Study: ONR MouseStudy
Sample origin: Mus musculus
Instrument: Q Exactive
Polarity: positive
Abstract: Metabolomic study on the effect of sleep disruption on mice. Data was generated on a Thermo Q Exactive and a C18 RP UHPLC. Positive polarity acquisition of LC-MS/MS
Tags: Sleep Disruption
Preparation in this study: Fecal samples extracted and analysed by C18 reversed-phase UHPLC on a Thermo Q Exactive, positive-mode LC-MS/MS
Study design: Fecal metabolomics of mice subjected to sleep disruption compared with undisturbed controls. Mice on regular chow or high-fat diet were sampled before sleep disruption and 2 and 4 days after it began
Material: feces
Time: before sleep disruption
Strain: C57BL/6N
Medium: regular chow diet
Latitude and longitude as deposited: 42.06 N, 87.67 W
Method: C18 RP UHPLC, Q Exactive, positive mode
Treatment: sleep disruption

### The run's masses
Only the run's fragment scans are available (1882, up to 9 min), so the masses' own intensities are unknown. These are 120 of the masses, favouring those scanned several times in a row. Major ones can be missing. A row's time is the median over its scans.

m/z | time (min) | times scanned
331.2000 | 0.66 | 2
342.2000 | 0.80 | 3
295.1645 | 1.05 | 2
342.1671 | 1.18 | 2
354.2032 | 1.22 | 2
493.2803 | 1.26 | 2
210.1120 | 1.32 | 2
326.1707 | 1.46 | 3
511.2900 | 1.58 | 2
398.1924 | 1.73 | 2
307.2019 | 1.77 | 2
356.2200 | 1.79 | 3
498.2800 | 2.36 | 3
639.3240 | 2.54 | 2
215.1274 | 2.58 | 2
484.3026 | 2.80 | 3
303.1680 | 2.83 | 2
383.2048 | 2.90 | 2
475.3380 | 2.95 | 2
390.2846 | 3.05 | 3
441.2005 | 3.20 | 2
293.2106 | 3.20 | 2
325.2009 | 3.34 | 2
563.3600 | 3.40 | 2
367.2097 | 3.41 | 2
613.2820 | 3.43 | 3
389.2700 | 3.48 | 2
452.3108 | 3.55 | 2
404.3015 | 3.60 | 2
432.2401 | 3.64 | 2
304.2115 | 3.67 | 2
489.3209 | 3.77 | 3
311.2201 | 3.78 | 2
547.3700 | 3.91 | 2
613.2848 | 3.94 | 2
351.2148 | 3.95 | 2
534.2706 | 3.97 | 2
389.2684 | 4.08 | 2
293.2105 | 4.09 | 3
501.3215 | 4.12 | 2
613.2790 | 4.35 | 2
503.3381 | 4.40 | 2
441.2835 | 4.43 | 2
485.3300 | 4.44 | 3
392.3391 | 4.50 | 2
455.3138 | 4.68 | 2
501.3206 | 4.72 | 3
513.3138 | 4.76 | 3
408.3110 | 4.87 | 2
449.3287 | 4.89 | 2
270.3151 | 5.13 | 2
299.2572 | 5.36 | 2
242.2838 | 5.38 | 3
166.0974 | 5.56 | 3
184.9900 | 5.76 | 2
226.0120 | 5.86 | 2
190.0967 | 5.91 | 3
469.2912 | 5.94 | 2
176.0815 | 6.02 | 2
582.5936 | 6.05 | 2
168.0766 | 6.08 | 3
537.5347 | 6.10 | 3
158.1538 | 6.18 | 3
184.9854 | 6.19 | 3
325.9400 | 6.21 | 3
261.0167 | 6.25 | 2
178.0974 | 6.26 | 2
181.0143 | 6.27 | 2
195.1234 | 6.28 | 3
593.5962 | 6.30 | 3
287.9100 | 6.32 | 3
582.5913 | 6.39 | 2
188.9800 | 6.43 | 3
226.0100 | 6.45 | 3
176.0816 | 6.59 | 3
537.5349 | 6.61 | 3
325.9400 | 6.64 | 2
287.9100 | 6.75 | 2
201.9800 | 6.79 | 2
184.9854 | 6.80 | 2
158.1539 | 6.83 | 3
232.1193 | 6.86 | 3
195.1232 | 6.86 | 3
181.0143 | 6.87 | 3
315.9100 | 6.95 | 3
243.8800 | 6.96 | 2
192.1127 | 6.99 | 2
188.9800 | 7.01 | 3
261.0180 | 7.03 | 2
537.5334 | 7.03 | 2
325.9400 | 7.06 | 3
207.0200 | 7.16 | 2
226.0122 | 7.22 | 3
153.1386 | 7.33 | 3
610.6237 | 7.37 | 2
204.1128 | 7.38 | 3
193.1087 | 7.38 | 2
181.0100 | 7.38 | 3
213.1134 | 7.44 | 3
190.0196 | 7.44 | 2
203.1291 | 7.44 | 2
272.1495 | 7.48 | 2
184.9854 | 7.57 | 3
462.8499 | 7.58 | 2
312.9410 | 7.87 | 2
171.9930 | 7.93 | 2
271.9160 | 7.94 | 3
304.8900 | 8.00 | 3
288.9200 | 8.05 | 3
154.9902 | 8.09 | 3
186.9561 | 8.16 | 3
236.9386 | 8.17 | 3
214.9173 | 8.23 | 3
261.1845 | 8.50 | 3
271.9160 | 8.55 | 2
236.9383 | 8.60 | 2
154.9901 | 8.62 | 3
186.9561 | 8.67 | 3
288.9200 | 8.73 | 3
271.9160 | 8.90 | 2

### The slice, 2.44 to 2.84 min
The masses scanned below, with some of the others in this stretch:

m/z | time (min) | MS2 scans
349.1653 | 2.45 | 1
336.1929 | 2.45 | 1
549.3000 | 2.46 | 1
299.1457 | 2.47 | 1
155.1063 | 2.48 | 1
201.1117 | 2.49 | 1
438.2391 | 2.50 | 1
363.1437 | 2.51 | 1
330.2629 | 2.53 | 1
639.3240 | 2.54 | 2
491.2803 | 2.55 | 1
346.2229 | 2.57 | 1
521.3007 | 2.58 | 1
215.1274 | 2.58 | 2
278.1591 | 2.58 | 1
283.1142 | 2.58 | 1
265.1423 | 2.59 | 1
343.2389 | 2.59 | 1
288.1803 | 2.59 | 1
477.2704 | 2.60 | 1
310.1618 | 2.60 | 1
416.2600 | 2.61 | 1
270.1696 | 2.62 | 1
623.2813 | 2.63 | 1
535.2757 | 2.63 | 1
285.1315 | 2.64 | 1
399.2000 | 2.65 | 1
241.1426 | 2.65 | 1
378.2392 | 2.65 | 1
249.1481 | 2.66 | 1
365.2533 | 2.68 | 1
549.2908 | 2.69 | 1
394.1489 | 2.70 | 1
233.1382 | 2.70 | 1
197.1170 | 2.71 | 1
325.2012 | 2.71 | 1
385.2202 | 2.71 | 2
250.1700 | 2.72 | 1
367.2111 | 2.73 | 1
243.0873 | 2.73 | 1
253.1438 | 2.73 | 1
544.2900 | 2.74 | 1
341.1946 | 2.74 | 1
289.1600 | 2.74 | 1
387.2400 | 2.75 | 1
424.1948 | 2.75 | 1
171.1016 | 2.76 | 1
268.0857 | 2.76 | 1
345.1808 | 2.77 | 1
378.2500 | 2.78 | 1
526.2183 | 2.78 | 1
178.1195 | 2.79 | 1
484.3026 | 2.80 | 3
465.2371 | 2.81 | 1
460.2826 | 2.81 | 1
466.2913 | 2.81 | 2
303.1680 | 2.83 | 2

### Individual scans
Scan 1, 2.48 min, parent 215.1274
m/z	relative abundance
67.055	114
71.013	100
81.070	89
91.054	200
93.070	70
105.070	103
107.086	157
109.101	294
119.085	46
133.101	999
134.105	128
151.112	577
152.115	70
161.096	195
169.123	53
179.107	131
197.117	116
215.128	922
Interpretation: A weak lead: FA 11:2;O2, C11H18O4, [M+H]+. Estimated probability 0.64.
Peaks:
m/z 67.055 C5H7+
m/z 71.013 C3H3O2+
m/z 81.070 C6H9+
m/z 91.054 C7H7+
m/z 93.070 C7H9+
m/z 105.070 C8H9+
m/z 107.086 C8H11+
m/z 109.101 C8H13+
m/z 119.085 C9H11+
m/z 133.101 C10H13+
m/z 151.112 C10H15O+ loss of CH2O2 + H2O
m/z 161.096 C11H13O+ loss of 3 H2O
m/z 169.123 C10H17O2+ loss of CH2O2
m/z 179.107 C11H15O2+ loss of 2 H2O
m/z 197.117 C11H17O3+ loss of H2O
m/z 215.128 C11H19O4+ (precursor)

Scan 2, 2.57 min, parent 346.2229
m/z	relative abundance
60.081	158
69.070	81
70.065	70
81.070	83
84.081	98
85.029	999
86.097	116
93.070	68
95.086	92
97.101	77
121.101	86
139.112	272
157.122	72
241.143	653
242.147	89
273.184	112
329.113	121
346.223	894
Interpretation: Lipid: CAR 10:1;O2 (C17H31NO6, [M+H]+). Only the carbons, unsaturation and extra oxygens of the chain are known.
Peaks:
m/z 60.081 C3H10N+
m/z 69.070 C5H9+
m/z 70.065 C4H8N+
m/z 81.070 C6H9+
m/z 84.081 C5H10N+
m/z 85.029 C4H5O2+
m/z 86.097 C5H12N+
m/z 93.070 C7H9+
m/z 95.086 C7H11+
m/z 97.101 C7H13+
m/z 139.112 C9H15O+
m/z 157.122 C9H17O2+
m/z 241.143 C13H21O4+
m/z 346.223 C17H32NO6+ (precursor)

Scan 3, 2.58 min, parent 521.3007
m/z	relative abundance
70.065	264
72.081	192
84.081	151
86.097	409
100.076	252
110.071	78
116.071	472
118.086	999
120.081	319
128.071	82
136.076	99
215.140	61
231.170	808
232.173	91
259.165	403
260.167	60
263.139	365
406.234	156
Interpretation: Ion C26H41N4O7+, likely [M+H]+ of C26H40N4O7; structure open. Estimated probability 0.97. Class: Carboxylic acids and derivatives.
Peaks:
m/z 70.065 C4H8N+
m/z 72.081 C4H10N+
m/z 84.081 C5H10N+
m/z 86.097 C5H12N+
m/z 100.076 C5H10NO+
m/z 110.071 C5H8N3+
m/z 116.071 C5H10NO2+
m/z 118.086 C5H12NO2+
m/z 120.081 C8H10N+
m/z 128.071 C6H10NO2+
m/z 136.076 C8H10NO+
m/z 215.140 C10H19N2O3+
m/z 231.170 C11H23N2O3+
m/z 259.165 C12H23N2O4+
m/z 263.139 C14H19N2O3+
m/z 406.234 C21H32N3O5+

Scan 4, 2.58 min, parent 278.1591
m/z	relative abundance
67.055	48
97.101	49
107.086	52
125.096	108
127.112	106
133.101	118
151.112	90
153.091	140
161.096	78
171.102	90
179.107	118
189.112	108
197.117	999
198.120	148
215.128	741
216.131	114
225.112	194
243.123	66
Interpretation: Ion C12H24NO6+, likely [M+NH4]+ of C12H20O6; structure open. Estimated probability 0.97.
Peaks:
m/z 67.055 C5H7+
m/z 97.101 C7H13+
m/z 107.086 C8H11+
m/z 125.096 C8H13O+
m/z 127.112 C8H15O+
m/z 133.101 C10H13+
m/z 151.112 C10H15O+
m/z 153.091 C9H13O2+
m/z 161.096 C11H13O+
m/z 171.102 C9H15O3+
m/z 179.107 C11H15O2+
m/z 189.112 C9H17O4+ loss of C3H7NO2
m/z 197.117 C11H17O3+
m/z 215.128 C11H19O4+ loss of CH5NO2
m/z 225.112 C12H17O4+ loss of 2 H2O + NH3
m/z 243.123 C12H19O5+ loss of H2O + NH3
Candidates for C12H20O6 [M+NH4]+, with the chance of each:
14% O=C(O)CCCCCCCC(=O)CC(O)C(=O)O (in silico)
9% 8-[(2S,4S)-2,4-dihydroxy-3-oxooxolan-2-yl]octanoic acid, O=C(O)CCCCCCCC1(O)OCC(O)C1=O
77% something else

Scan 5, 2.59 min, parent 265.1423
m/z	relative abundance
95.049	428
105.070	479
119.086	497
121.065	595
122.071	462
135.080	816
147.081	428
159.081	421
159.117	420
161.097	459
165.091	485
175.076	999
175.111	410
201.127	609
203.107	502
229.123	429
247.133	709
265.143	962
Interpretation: Precursor loses H2O to 247.133, 2 H2O to 229.123, CH2O2 + H2O to 201.127, C6H10O4 to 119.086. Low-mass fragments fit 159.117 C12H15+, 119.086 C9H11+, 105.070 C8H9+.

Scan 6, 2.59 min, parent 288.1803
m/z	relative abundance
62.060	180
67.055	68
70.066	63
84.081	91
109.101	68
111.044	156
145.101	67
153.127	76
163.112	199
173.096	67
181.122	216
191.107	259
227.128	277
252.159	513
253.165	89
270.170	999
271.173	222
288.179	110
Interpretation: Ion C14H26NO5+, likely [M+H]+ of C14H25NO5; structure open. Estimated probability 0.97.
Peaks:
m/z 62.060 C2H8NO+
m/z 67.055 C5H7+
m/z 70.066 C4H8N+
m/z 84.081 C5H10N+
m/z 109.101 C8H13+
m/z 111.044 C6H7O2+
m/z 145.101 C11H13+
m/z 153.127 C10H17O+
m/z 163.112 C11H15O+
m/z 173.096 C12H13O+
m/z 181.122 C11H17O2+
m/z 191.107 C12H15O2+
m/z 227.128 C12H19O4+ loss of C2H7NO
m/z 252.159 C14H22NO3+ loss of 2 H2O
m/z 270.170 C14H24NO4+ loss of H2O
m/z 288.179 C14H26NO5+ (precursor)
Candidates for C14H25NO5 [M+H]+, with the chance of each:
31% O=C(O)CCCCCCCC(=O)CCC(=O)NCCO
69% something else

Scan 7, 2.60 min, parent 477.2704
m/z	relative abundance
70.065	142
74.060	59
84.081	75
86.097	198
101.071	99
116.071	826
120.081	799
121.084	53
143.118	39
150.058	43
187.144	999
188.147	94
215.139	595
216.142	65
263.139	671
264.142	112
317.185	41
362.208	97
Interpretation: Ion C24H37N4O6+, likely [M+H]+ of C24H36N4O6; structure open. Estimated probability 0.96. Class: Polypeptides.
Peaks:
m/z 70.065 C4H8N+
m/z 74.060 C3H8NO+
m/z 84.081 C5H10N+
m/z 86.097 C5H12N+
m/z 101.071 C4H9N2O+
m/z 116.071 C5H10NO2+
m/z 120.081 C8H10N+
m/z 187.144 C9H19N2O2+
m/z 215.139 C10H19N2O3+
m/z 263.139 C14H19N2O3+
m/z 317.185 C18H25N2O3+
m/z 362.208 C19H28N3O4+
Candidates for C24H36N4O6 [M+H]+, with the chance of each:
13% CCC(C)C(NC(=O)C(N)C(C)O)C(=O)NC(Cc1ccccc1)C(=O)N1CCCC1C(=O)O (in silico)
8% CC(C)CC(NC(=O)C(N)C(C)O)C(=O)NC(Cc1ccccc1)C(=O)N1CCCC1C(=O)O (in silico)
79% something else

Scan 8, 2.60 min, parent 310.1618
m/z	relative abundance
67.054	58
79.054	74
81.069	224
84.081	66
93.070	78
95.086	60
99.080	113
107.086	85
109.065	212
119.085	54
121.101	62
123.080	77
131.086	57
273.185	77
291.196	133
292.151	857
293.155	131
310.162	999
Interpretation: Comes out with scan 6, and the two masses fit one molecule, C14H25NO5, as [M+H]+ there and [M+Na]+ here. The ion is then C14H25NNaO5+.
Peaks:
m/z 67.054 C5H7+
m/z 79.054 C6H7+
m/z 81.069 C6H9+
m/z 84.081 C5H10N+
m/z 93.070 C7H9+
m/z 95.086 C7H11+
m/z 99.080 C6H11O+
m/z 107.086 C8H11+
m/z 109.065 C7H9O+
m/z 119.085 C9H11+
m/z 123.080 C8H11O+
m/z 131.086 C10H11+
m/z 292.151 C14H23NNaO4+ loss of H2O
m/z 310.162 C14H25NNaO5+ (precursor)

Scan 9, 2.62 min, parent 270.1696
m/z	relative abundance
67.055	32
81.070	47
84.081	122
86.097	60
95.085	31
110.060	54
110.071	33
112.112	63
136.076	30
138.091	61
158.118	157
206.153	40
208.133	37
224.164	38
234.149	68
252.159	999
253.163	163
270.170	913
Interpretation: Appears at about the same time as scan 6, and together they fit one molecule, C14H25NO5, as [M+H]+ there and [M+H-H2O]+ here. That would make the ion C14H24NO4+.
Peaks:
m/z 81.070 C6H9+
m/z 84.081 C5H10N+
m/z 86.097 C5H12N+
m/z 110.060 C6H8NO+
m/z 112.112 C7H14N+
m/z 138.091 C8H12NO+
m/z 158.118 C8H16NO2+
m/z 234.149 C14H20NO2+ loss of 2 H2O
m/z 252.159 C14H22NO3+ loss of H2O
m/z 270.170 C14H24NO4+ (precursor)

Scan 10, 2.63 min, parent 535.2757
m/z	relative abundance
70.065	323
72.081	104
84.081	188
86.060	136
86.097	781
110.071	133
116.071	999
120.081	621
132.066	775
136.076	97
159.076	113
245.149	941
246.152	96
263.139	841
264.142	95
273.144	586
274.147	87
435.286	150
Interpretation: Ion C26H39N4O8+, likely [M+H]+ of C26H38N4O8; structure open. Estimated probability 0.94.
Peaks:
m/z 70.065 C4H8N+
m/z 72.081 C4H10N+
m/z 84.081 C5H10N+
m/z 86.060 C4H8NO+
m/z 86.097 C5H12N+
m/z 110.071 C5H8N3+
m/z 116.071 C5H10NO2+
m/z 120.081 C8H10N+
m/z 132.066 C5H10NO3+
m/z 136.076 C8H10NO+
m/z 159.076 C6H11N2O3+
m/z 245.149 C11H21N2O4+
m/z 263.139 C14H19N2O3+
m/z 273.144 C12H21N2O5+
m/z 435.286 C24H39N2O5+ loss of C2N2O3

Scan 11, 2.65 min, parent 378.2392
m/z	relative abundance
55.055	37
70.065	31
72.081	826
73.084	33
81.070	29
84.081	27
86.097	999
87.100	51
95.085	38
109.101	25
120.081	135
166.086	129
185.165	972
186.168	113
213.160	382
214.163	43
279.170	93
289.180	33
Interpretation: Ion C20H32N3O4+, likely [M+H]+ of C20H31N3O4; structure open. Estimated probability 0.97. Class: Polypeptides.
Peaks:
m/z 72.081 C4H10N+
m/z 86.097 C5H12N+
m/z 120.081 C8H10N+
m/z 166.086 C9H12NO2+
m/z 185.165 C10H21N2O+
m/z 213.160 C11H21N2O2+
m/z 279.170 C15H23N2O3+ loss of C5H9NO
Candidates for C20H31N3O4 [M+H]+, with the chance of each:
44% Ile-Val-Phe, CCC(C)C(N)C(=O)NC(C(=O)NC(Cc1ccccc1)C(=O)O)C(C)C
4% Leu-Val-Phe, CC(C)CC(N)C(=O)NC(C(=O)NC(Cc1ccccc1)C(=O)O)C(C)C
3% Val-Ile-Phe, CCC(C)C(NC(=O)C(N)C(C)C)C(=O)NC(Cc1ccccc1)C(=O)O
49% something else

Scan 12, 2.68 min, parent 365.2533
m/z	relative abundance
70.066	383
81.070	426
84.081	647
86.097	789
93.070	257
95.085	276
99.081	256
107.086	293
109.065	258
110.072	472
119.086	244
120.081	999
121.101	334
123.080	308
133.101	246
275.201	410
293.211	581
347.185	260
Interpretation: Low-mass fragments fit 133.101 C10H13+, 120.081 C8H10N+, 119.086 C9H11+, 107.086 C8H11+, 95.085 C7H11+, 93.070 C7H9+, 86.097 C5H12N+, 84.081 C5H10N+, 81.070 C6H9+, 70.066 C4H8N+. Ranked ion formulas (unconfirmed): C19H33N4O3+, score 0.11.

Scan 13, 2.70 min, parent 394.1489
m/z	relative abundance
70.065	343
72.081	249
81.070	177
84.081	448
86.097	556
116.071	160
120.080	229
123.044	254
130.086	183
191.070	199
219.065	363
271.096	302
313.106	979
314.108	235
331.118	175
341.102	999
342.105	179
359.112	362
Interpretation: The ion is C19H24NO8+. Estimated probability 0.98.
Peaks:
m/z 81.070 C6H9+
m/z 123.044 C7H7O2+
m/z 191.070 C11H11O3+
m/z 219.065 C12H11O4+
m/z 271.096 C16H15O4+
m/z 313.106 C18H17O5+
m/z 331.118 C18H19O6+ loss of CH5NO2
m/z 341.102 C19H17O6+ loss of 2 H2O + NH3
m/z 359.112 C19H19O7+ loss of H2O + NH3

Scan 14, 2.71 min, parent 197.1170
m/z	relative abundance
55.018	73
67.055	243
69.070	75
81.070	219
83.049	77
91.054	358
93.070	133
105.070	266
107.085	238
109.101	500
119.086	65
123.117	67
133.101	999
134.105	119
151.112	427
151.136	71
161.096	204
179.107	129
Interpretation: The ion is C11H17O3+. Estimated probability 1.00.
Peaks:
m/z 55.018 C3H3O+
m/z 67.055 C5H7+
m/z 69.070 C5H9+
m/z 81.070 C6H9+
m/z 83.049 C5H7O+
m/z 91.054 C7H7+
m/z 93.070 C7H9+
m/z 105.070 C8H9+ loss of C3H8O3
m/z 107.085 C8H11+ loss of C3H6O3
m/z 109.101 C8H13+ loss of C3H4O3
m/z 119.086 C9H11+ loss of C2H6O3
m/z 123.117 C9H15+ loss of C2H2O3
m/z 133.101 C10H13+ loss of CH2O2 + H2O
m/z 151.112 C10H15O+ loss of CH2O2
m/z 161.096 C11H13O+ loss of 2 H2O
m/z 179.107 C11H15O2+ loss of H2O

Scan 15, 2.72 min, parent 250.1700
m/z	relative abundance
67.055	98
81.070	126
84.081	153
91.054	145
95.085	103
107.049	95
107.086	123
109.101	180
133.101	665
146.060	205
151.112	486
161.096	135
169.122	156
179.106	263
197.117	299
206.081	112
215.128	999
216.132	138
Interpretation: Low-mass fragments fit 84.081 C5H10N+.

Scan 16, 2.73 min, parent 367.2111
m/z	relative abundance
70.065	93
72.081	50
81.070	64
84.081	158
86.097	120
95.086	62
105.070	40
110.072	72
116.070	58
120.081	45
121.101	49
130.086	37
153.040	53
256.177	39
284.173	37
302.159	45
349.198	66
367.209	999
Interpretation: Low-mass fragments fit 120.081 C8H10N+, 116.070 C5H10NO2+, 105.070 C8H9+, 95.086 C7H11+, 86.097 C5H12N+, 84.081 C5H10N+, 81.070 C6H9+, 72.081 C4H10N+, 70.065 C4H8N+.

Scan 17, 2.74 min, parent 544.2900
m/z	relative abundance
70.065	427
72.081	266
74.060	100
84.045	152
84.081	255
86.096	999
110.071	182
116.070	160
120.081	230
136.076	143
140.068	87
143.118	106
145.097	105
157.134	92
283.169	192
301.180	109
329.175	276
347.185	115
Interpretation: Best ion formula, uncertain: C27H46NO8S+. This spectrum alone may not be enough to confirm it. Estimated probability 0.52.
Peaks:
m/z 283.169 C19H23O2+
m/z 301.180 C19H25O3+
m/z 347.185 C20H27O5+

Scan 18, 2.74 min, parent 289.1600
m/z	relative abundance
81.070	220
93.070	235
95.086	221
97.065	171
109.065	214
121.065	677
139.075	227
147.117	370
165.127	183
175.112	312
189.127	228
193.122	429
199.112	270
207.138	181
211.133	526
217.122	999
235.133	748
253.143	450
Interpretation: Low-mass fragments fit 147.117 C11H15+, 95.086 C7H11+, 93.070 C7H9+, 81.070 C6H9+.

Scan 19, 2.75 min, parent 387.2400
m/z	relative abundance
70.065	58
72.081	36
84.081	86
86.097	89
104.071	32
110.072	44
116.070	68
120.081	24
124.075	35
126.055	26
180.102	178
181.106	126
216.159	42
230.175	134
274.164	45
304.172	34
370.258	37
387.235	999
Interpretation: Low-mass fragments fit 120.081 C8H10N+, 116.070 C5H10NO2+, 104.071 C4H10NO2+, 86.097 C5H12N+, 84.081 C5H10N+, 72.081 C4H10N+, 70.065 C4H8N+.

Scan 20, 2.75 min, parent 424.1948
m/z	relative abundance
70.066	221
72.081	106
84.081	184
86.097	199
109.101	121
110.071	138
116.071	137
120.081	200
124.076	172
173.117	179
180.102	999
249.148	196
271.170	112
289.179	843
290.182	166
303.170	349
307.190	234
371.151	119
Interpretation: Low-mass fragments fit 120.081 C8H10N+, 116.071 C5H10NO2+, 109.101 C8H13+, 86.097 C5H12N+, 84.081 C5H10N+, 72.081 C4H10N+, 70.066 C4H8N+. Ranked ion formulas (unconfirmed): C21H30NO8+, score 0.34.

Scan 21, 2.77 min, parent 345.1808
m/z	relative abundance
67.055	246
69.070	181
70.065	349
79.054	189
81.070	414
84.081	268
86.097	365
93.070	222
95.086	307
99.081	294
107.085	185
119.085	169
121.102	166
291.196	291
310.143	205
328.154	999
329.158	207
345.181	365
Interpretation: Precursor loses NH3 to 328.154, H2O + NH3 to 310.143. Ranked ion formulas (unconfirmed): C19H25N2O4+, score 0.88. Under C19H25N2O4+: fragments: 328.154 C19H22NO4+, 310.143 C19H20NO3+, 119.085 C9H11+, 107.085 C8H11+, 99.081 C6H11O+, 95.086 C7H11+, 93.070 C7H9+, 86.097 C5H12N+, 84.081 C5H10N+, 81.070 C6H9+, 79.054 C6H7+, 70.065 C4H8N+, 69.070 C5H9+, 67.055 C5H7+.

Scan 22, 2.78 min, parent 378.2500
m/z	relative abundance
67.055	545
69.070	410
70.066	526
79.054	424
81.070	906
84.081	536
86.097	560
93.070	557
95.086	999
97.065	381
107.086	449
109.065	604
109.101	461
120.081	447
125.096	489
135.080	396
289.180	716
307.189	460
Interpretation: Best ion formula, uncertain: C18H36NO7+. Estimated probability 0.50.
Peaks:
m/z 67.055 C5H7+
m/z 69.070 C5H9+
m/z 79.054 C6H7+
m/z 81.070 C6H9+
m/z 93.070 C7H9+
m/z 95.086 C7H11+
m/z 97.065 C6H9O+
m/z 107.086 C8H11+
m/z 109.065 C7H9O+
m/z 109.101 C8H13+
m/z 125.096 C8H13O+
m/z 135.080 C9H11O+
m/z 289.180 C18H25O3+
m/z 307.189 C18H27O4+

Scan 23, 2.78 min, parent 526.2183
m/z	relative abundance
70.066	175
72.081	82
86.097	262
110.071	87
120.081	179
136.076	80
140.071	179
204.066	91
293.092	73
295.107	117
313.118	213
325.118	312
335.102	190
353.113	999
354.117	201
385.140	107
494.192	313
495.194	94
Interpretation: Best ion formula, uncertain: C27H32N3O8+. Estimated probability 0.53.
Peaks:
m/z 70.066 C4H8N+
m/z 72.081 C4H10N+
m/z 86.097 C5H12N+
m/z 110.071 C5H8N3+
m/z 120.081 C8H10N+
m/z 136.076 C8H10NO+
m/z 140.071 C7H10NO2+
m/z 204.066 C11H10NO3+
m/z 293.092 C17H13N2O3+
m/z 295.107 C17H15N2O3+
m/z 313.118 C17H17N2O4+
m/z 325.118 C18H17N2O4+
m/z 335.102 C19H15N2O4+
m/z 353.113 C19H17N2O5+
m/z 385.140 C20H21N2O6+
m/z 494.192 C26H28N3O7+ loss of CH4O

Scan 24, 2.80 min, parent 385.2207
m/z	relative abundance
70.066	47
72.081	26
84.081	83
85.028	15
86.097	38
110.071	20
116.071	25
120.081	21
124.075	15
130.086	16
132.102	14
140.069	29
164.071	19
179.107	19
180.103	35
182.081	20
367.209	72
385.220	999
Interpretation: Precursor loses H2O to 367.209. Low-mass fragments fit 120.081 C8H10N+, 116.071 C5H10NO2+, 86.097 C5H12N+, 85.028 C4H5O2+, 84.081 C5H10N+, 72.081 C4H10N+, 70.066 C4H8N+.

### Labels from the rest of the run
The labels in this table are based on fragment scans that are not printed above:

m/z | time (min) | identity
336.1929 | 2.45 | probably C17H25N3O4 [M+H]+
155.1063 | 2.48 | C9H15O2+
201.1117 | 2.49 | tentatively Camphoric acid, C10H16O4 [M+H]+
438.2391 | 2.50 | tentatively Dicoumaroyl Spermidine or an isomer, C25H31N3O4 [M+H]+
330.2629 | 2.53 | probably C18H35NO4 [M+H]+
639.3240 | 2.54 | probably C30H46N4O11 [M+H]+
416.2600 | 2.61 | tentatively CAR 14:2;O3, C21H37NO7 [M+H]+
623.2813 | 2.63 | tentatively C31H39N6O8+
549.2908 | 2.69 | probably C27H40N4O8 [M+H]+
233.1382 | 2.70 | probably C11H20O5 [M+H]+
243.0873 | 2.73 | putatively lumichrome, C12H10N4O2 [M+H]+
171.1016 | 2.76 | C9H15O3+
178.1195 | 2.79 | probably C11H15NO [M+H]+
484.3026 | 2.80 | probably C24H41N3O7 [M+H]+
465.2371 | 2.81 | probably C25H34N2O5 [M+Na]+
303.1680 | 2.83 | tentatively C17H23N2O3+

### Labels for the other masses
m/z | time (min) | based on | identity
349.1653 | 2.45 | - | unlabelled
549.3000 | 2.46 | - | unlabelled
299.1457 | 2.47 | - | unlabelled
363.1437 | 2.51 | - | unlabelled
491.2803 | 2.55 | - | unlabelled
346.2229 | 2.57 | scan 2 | CAR 10:1;O2, C17H31NO6 [M+H]+
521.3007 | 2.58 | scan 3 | probably C26H40N4O7 [M+H]+
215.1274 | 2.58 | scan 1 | tentatively FA 11:2;O2, C11H18O4 [M+H]+
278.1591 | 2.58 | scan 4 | probably C12H20O6 [M+NH4]+
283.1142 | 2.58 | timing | probably [M+Na]+ of the molecule that gives 278.1591 (C12H20O6)
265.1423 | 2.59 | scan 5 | unlabelled
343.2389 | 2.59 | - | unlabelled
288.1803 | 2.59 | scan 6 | probably C14H25NO5 [M+H]+
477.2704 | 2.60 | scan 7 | probably C24H36N4O6 [M+H]+
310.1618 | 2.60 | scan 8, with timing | probably [M+Na]+ of the molecule that gives 288.1803 (C14H25NO5)
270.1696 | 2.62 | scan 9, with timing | probably [M+H-H2O]+ of the molecule that gives 288.1803 (C14H25NO5)
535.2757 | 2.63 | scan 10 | probably C26H38N4O8 [M+H]+
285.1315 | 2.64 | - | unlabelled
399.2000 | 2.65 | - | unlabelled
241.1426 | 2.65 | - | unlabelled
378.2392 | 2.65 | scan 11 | probably C20H31N3O4 [M+H]+
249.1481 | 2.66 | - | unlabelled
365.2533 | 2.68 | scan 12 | unlabelled
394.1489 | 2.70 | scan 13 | C19H24NO8+
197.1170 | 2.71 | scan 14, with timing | probably [M+H-2H2O]+ of the molecule that gives 233.1382 (C11H20O5)
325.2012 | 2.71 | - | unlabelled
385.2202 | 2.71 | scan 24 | unlabelled
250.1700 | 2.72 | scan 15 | unlabelled
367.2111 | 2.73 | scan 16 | unlabelled
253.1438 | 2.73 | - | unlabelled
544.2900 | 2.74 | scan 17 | tentatively C27H46NO8S+
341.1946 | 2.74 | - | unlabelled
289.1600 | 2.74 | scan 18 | unlabelled
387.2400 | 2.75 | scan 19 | unlabelled
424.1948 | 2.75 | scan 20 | unlabelled
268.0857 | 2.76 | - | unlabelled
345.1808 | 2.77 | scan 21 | unlabelled
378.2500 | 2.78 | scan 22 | tentatively C18H36NO7+
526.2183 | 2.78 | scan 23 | tentatively C27H32N3O8+
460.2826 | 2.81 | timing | probably [M+NH4]+ of the molecule that gives 465.2371 (C25H34N2O5)
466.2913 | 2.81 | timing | probably [M+H-H2O]+ of the molecule that gives 484.3026 (C24H41N3O7)

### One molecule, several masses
- At 2.58 min, 2 masses probably come from one molecule, C12H20O6: 278.1591 [M+NH4]+ and 283.1142 [M+Na]+.
- At 2.59 min, 3 masses probably come from one molecule, C14H25NO5: 288.1803 [M+H]+, 310.1618 [M+Na]+ and 270.1696 [M+H-H2O]+.
- At 2.70 min, 2 masses probably come from one molecule, C11H20O5: 233.1382 [M+H]+ and 197.1170 [M+H-2H2O]+.
- At 2.80 min, 2 masses probably come from one molecule, C24H41N3O7: 484.3026 [M+H]+ and 466.2913 [M+H-H2O]+.
- At 2.81 min, 2 masses probably come from one molecule, C25H34N2O5: 465.2371 [M+Na]+ and 460.2826 [M+NH4]+.